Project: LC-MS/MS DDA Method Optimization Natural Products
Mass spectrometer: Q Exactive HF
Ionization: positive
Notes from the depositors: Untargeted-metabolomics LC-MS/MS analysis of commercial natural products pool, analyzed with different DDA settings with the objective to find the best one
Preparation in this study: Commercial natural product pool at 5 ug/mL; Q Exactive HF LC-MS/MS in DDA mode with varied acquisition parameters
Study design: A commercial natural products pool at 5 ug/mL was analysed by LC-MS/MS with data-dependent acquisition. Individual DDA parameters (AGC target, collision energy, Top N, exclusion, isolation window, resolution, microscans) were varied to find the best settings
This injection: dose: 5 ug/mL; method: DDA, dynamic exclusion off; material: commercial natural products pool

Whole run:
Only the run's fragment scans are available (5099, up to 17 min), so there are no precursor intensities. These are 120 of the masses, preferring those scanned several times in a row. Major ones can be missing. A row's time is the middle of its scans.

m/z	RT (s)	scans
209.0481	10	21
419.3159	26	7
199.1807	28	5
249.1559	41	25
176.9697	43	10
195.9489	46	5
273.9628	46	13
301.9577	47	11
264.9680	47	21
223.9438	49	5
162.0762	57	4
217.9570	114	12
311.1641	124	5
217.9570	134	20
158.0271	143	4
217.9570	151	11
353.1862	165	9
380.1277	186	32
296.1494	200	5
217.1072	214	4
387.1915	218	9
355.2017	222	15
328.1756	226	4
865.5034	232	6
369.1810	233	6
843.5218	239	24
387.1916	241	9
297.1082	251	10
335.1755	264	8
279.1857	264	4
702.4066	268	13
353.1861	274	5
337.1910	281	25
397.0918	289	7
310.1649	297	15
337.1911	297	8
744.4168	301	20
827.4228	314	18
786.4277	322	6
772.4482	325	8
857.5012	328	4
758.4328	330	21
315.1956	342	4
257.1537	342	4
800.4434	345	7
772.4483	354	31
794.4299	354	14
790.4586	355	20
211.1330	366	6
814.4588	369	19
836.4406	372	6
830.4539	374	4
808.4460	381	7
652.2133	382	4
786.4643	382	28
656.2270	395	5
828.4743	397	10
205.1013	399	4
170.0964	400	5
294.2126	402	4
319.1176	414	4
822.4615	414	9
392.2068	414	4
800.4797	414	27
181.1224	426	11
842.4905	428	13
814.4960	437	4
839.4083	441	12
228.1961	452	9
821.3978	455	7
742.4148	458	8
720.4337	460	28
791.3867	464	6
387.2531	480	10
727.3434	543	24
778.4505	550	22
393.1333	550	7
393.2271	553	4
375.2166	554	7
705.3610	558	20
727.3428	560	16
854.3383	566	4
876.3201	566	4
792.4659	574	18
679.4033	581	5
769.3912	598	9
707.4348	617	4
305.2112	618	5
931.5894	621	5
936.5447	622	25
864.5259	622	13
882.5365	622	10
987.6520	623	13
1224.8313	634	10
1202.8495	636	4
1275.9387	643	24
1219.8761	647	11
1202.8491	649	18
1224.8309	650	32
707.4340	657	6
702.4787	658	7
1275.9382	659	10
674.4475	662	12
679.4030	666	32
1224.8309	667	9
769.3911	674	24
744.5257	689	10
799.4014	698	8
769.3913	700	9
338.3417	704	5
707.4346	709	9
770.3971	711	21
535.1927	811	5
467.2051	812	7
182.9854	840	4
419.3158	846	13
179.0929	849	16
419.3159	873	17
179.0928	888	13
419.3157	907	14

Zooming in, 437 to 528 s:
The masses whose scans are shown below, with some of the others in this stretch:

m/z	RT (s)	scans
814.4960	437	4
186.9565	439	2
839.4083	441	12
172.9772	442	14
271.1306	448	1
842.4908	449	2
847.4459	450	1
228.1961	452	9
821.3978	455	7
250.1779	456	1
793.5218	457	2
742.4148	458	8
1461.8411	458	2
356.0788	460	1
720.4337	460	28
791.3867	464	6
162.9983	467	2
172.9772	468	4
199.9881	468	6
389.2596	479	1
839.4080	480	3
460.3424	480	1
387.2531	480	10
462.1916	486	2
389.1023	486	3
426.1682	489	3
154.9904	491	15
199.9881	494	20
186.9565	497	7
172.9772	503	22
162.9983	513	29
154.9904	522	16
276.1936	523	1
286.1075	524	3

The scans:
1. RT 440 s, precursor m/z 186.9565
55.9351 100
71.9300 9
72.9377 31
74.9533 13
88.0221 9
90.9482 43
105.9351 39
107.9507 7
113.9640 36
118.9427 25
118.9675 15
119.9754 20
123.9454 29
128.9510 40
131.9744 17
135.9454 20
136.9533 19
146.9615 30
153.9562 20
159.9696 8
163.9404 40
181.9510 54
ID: Reads as inorganic or metal-containing ion. Estimated probability 0.80.

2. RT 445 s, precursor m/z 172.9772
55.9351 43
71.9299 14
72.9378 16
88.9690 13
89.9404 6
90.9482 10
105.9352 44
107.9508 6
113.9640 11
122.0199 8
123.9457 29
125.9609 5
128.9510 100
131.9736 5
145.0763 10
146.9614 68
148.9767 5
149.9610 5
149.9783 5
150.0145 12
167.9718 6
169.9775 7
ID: Reads as inorganic or metal-containing ion. Estimated probability 0.80.

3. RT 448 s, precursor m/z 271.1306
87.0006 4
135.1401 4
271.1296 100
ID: Ion formula C15H20NaO3+; adduct and structure open. This ion alone may not settle the call.

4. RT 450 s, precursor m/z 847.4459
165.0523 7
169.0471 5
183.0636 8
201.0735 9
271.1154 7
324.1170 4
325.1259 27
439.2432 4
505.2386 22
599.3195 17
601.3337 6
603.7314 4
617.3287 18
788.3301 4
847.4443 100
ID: Tentatively CCC1C=C(C)C(O)CC=CC=C(COC2OC(C)C(O)C(O)C2OC)C(=O)OC(C(C)O)CC=C(C)C=C(C)C1OC1OC(C)(C)C(OC(=O)C(C)C)C(O)C1O or a related isomer (C43H68O15, [M+Na]+). Estimated probability 0.54.

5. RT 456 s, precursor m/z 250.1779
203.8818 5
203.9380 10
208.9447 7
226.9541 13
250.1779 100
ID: Ion formula C13H25NNaO2+; adduct and structure open. This ion alone may not settle the call.

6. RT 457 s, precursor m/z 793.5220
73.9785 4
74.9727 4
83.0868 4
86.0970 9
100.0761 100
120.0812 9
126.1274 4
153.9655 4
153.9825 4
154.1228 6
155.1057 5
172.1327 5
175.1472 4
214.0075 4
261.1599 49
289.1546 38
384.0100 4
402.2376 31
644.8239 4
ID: Peaks explained: 289.1546 C16H21N2O3+, 261.1599 C15H21N2O2+, 100.0761 C5H10NO+, 86.0970 C5H12N+. Best ion formula, uncertain: C44H69N6O7+. Estimated probability 0.88.

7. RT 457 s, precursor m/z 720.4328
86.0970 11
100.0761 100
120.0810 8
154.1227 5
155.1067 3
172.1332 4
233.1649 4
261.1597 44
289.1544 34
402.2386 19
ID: Likely Carfilzomib, CC(C)CC(NC(=O)C(CCc1ccccc1)NC(=O)CN1CCOCC1)C(=O)NC(Cc1ccccc1)C(=O)NC(CC(C)C)C(=O)C1(C)CO1 or a close isomer (C40H57N5O7, [M+H]+). Estimated probability 0.80.

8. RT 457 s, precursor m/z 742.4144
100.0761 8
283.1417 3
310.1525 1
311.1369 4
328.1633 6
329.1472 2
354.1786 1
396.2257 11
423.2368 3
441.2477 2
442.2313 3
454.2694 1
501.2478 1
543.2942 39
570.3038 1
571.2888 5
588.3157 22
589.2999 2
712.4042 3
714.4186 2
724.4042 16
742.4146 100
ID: Appears at about the same time as scan 7, and the two masses fit one molecule, C40H57N5O7, as [M+H]+ there and [M+Na]+ here. Losses from the precursor: H2O to 724.4042. Fragments: 724.4042 C40H55N5NaO6+, 588.3157 C31H43N5NaO5+, 543.2942 C30H40N4NaO4+. Likely Carfilzomib, CC(C)CC(NC(=O)C(CCc1ccccc1)NC(=O)CN1CCOCC1)C(=O)NC(Cc1ccccc1)C(=O)NC(CC(C)C)C(=O)C1(C)CO1 or a close isomer (C40H57N5O7, [M+Na]+). Estimated probability 0.75.

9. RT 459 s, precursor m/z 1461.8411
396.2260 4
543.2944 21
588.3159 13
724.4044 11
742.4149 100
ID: Comes out with scan 7, and together they fit one molecule, C40H57N5O7, as [M+H]+ there and [2M+Na]+ here. That would make the ion C80H114N10NaO14+.

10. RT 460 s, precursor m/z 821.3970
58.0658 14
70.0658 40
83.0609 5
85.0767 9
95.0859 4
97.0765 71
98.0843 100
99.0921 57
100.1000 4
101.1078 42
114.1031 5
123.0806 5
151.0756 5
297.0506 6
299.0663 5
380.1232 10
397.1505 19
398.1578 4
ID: Assigned product ions: 101.1078 C5H13N2+, 99.0921 C5H11N2+, 97.0765 C5H9N2+, 85.0767 C4H9N2+, 70.0658 C4H8N+, 58.0658 C3H8N+. [M+H]+ of C43H56N4O12; best candidate, uncertain: COC1C=COC2(C)Oc3c(C)c(O)c4c(c3C2=O)C(=O)C(C=NN2CCN(C)CC2)=C(NC(=O)C(C)=CC=CC(C)C(O)C(C)C(O)C(C)C(OC(C)=O)C1C)C4=O. Estimated probability 0.65.
Ranked candidates for C43H56N4O12 [M+H]+:
- COC1C=COC2(C)Oc3c(C)c(O)c4c(c3C2=O)C(=O)C(C=NN2CCN(C)CC2)=C(NC(=O)C(C)=CC=CC(C)C(O)C(C)C(O)C(C)C(OC(C)=O)C1C)C4=O, p=0.65
- none of these, p=0.35

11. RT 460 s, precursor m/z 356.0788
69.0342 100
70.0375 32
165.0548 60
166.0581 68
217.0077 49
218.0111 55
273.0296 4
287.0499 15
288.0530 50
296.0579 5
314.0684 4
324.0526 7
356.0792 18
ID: Reads as metal adduct ion. Estimated probability 0.51.

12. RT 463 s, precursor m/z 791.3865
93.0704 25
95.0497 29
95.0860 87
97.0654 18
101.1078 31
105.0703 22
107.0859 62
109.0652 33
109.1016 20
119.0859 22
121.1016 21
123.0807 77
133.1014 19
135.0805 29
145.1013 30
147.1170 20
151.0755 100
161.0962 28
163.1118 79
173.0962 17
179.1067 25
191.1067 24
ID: Tentatively COC1C=COC2(C)Oc3c(C)c(O)c4c(O)c(c5c(c4c3C2=O)=NC2(CCNCC2)N=5)NC(=O)C(C)=CC=CC(C)C(O)C(C)C(O)C(C)C(OC(C)=O)C1C or a related isomer (C42H54N4O11, [M+H]+). Estimated probability 0.52.

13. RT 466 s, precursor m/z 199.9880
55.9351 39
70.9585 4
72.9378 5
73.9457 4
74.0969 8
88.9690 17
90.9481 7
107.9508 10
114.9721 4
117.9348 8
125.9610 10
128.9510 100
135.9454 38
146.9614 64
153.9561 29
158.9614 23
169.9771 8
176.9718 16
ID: Reads as inorganic or metal-containing ion. Estimated probability 0.80.

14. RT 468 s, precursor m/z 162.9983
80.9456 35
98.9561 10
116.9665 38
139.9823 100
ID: Reads as inorganic or metal-containing ion. Estimated probability 0.80.

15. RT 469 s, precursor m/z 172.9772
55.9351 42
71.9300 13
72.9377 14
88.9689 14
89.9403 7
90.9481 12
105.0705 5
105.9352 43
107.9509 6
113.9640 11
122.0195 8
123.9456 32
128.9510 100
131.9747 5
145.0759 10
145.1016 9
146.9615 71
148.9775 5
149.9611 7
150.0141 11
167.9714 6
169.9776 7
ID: Reads as inorganic or metal-containing ion. Estimated probability 0.80.

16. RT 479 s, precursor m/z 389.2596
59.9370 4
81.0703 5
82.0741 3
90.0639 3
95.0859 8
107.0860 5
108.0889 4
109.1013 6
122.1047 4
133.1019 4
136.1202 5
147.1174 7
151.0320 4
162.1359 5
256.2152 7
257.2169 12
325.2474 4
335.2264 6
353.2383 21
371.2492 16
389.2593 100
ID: Losses from the precursor: H2O to 371.2492, 2 H2O to 353.2383, C5H8O4 to 257.2169. Small ions: 147.1174 C11H15+, 109.1013 C8H13+, 107.0860 C8H11+, 95.0859 C7H11+, 81.0703 C6H9+. No formula scored well. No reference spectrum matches.

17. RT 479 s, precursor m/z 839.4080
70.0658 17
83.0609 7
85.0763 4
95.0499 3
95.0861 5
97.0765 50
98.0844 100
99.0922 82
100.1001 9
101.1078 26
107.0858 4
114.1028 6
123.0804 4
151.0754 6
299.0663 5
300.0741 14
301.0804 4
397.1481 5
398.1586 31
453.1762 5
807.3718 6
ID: Fragments: 99.0922 C5H11N2+, 97.0765 C5H9N2+. Tentatively COC1C=COC2(C)Oc3c(C)c(O)c4c(O)c(c(C=NN5CCN(C)CC5)c(O)c4c3C2=O)NC(=O)C(CO)=CC=CC(C)C(O)C(C)C(O)C(C)C(OC(C)=O)C1C or a related isomer (C43H58N4O13, [M+H]+). Estimated probability 0.52.

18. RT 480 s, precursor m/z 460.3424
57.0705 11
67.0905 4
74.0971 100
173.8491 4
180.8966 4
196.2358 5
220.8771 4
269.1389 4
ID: Fragments: 74.0971 C4H12N+, 57.0705 C4H9+. Best ion formula, uncertain: C28H46NO4+. Estimated probability 0.84.

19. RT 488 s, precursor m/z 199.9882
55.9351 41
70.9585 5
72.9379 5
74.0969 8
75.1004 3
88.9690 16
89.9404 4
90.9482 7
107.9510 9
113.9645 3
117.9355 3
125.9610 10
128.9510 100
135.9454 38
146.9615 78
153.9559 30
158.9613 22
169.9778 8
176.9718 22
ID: Reads as inorganic or metal-containing ion. Estimated probability 0.80.

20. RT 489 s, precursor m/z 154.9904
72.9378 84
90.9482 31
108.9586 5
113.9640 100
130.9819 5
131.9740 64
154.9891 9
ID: Reads as inorganic or metal-containing ion. Estimated probability 0.80.

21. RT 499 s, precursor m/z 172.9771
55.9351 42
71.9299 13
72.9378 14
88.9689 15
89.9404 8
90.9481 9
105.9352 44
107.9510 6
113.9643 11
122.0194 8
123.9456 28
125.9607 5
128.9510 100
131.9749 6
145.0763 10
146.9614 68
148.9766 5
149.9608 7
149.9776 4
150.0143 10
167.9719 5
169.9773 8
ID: Reads as inorganic or metal-containing ion. Estimated probability 0.80.

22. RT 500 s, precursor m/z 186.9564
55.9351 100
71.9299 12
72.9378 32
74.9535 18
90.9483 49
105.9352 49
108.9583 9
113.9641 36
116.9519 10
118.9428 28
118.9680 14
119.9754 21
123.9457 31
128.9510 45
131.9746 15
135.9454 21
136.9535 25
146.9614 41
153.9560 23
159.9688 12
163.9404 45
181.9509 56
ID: Reads as inorganic or metal-containing ion. Estimated probability 0.80.

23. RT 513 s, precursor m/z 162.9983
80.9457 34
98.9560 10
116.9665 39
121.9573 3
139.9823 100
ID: Reads as inorganic or metal-containing ion. Estimated probability 0.80.

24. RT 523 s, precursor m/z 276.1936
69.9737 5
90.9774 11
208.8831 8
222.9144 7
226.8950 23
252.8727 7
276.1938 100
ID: Ion formula C15H27NNaO2+; adduct and structure open. This ion alone may not settle the call.

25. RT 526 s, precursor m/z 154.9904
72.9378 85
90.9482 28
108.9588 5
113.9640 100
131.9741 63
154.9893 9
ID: Reads as inorganic or metal-containing ion. Estimated probability 0.80.

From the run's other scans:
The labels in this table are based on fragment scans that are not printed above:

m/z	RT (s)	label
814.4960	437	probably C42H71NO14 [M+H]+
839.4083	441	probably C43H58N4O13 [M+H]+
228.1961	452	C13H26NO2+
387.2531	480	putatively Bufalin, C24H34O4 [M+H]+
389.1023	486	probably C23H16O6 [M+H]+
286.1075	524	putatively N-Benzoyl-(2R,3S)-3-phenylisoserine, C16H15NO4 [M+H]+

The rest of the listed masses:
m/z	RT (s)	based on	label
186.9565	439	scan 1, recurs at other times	probably an inorganic or metal-containing ion (perhaps background, or a peak's tail)
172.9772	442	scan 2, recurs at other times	probably an inorganic or metal-containing ion (perhaps background, or a peak's tail)
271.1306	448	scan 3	probably C15H20NaO3+
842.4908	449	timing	probably [M+NH4]+ of the molecule that gives 847.4459 (C43H68O15)
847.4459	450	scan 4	tentatively CCC1C=C(C)C(O)CC=CC=C(COC2OC(C)C(O)C(O)C2OC)C(=O)OC(C(C)O)CC=C(C)C=C(C)C1OC1OC(C)(C)C(OC(=O)C(C)C)C(O)C1O or an isomer, C43H68O15 [M+Na]+
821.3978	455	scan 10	tentatively COC1C=COC2(C)Oc3c(C)c(O)c4c(c3C2=O)C(=O)C(C=NN2CCN(C)CC2)=C(NC(=O)C(C)=CC=CC(C)C(O)C(C)C(O)C(C)C(OC(C)=O)C1C)C4=O, C43H56N4O12 [M+H]+
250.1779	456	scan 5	probably C13H25NNaO2+
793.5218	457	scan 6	tentatively C44H69N6O7+
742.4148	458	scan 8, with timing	probably [M+Na]+ of the molecule that gives 720.4337 (likely Carfilzomib or an isomer)
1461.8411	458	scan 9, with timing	probably [2M+Na]+ of the molecule that gives 720.4337 (likely Carfilzomib or an isomer)
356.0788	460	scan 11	probably a metal adduct ion
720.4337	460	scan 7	likely Carfilzomib or an isomer, C40H57N5O7 [M+H]+
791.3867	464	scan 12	tentatively COC1C=COC2(C)Oc3c(C)c(O)c4c(O)c(c5c(c4c3C2=O)=NC2(CCNCC2)N=5)NC(=O)C(C)=CC=CC(C)C(O)C(C)C(O)C(C)C(OC(C)=O)C1C or an isomer, C42H54N4O11 [M+H]+
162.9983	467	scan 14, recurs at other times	probably an inorganic or metal-containing ion (perhaps background, or a peak's tail)
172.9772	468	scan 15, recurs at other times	probably an inorganic or metal-containing ion (perhaps background, or a peak's tail)
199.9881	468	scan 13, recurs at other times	probably an inorganic or metal-containing ion (perhaps background, or a peak's tail)
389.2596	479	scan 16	unknown
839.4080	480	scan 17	tentatively COC1C=COC2(C)Oc3c(C)c(O)c4c(O)c(c(C=NN5CCN(C)CC5)c(O)c4c3C2=O)NC(=O)C(CO)=CC=CC(C)C(O)C(C)C(O)C(C)C(OC(C)=O)C1C or an isomer, C43H58N4O13 [M+H]+
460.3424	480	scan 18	tentatively C28H46NO4+
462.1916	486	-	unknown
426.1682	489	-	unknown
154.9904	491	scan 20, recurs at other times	probably an inorganic or metal-containing ion (perhaps background, or a peak's tail)
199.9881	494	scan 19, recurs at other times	probably an inorganic or metal-containing ion (perhaps background, or a peak's tail)
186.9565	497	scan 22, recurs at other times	probably an inorganic or metal-containing ion (perhaps background, or a peak's tail)
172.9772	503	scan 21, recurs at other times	probably an inorganic or metal-containing ion (perhaps background, or a peak's tail)
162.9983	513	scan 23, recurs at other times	probably an inorganic or metal-containing ion (perhaps background, or a peak's tail)
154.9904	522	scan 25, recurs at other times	probably an inorganic or metal-containing ion (perhaps background, or a peak's tail)
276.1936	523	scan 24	probably C15H27NNaO2+

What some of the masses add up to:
- At 450 s, 2 masses probably come from one molecule, tentatively CCC1C=C(C)C(O)CC=CC=C(COC2OC(C)C(O)C(O)C2OC)C(=O)OC(C(C)O)CC=C(C)C=C(C)C1OC1OC(C)(C)C(OC(=O)C(C)C)C(O)C1O or an isomer (C43H68O15): 847.4459 [M+Na]+ and 842.4908 [M+NH4]+.
- At 460 s, 3 masses probably come from one molecule, likely Carfilzomib or an isomer (C40H57N5O7): 720.4337 [M+H]+, 742.4148 [M+Na]+ and 1461.8411 [2M+Na]+.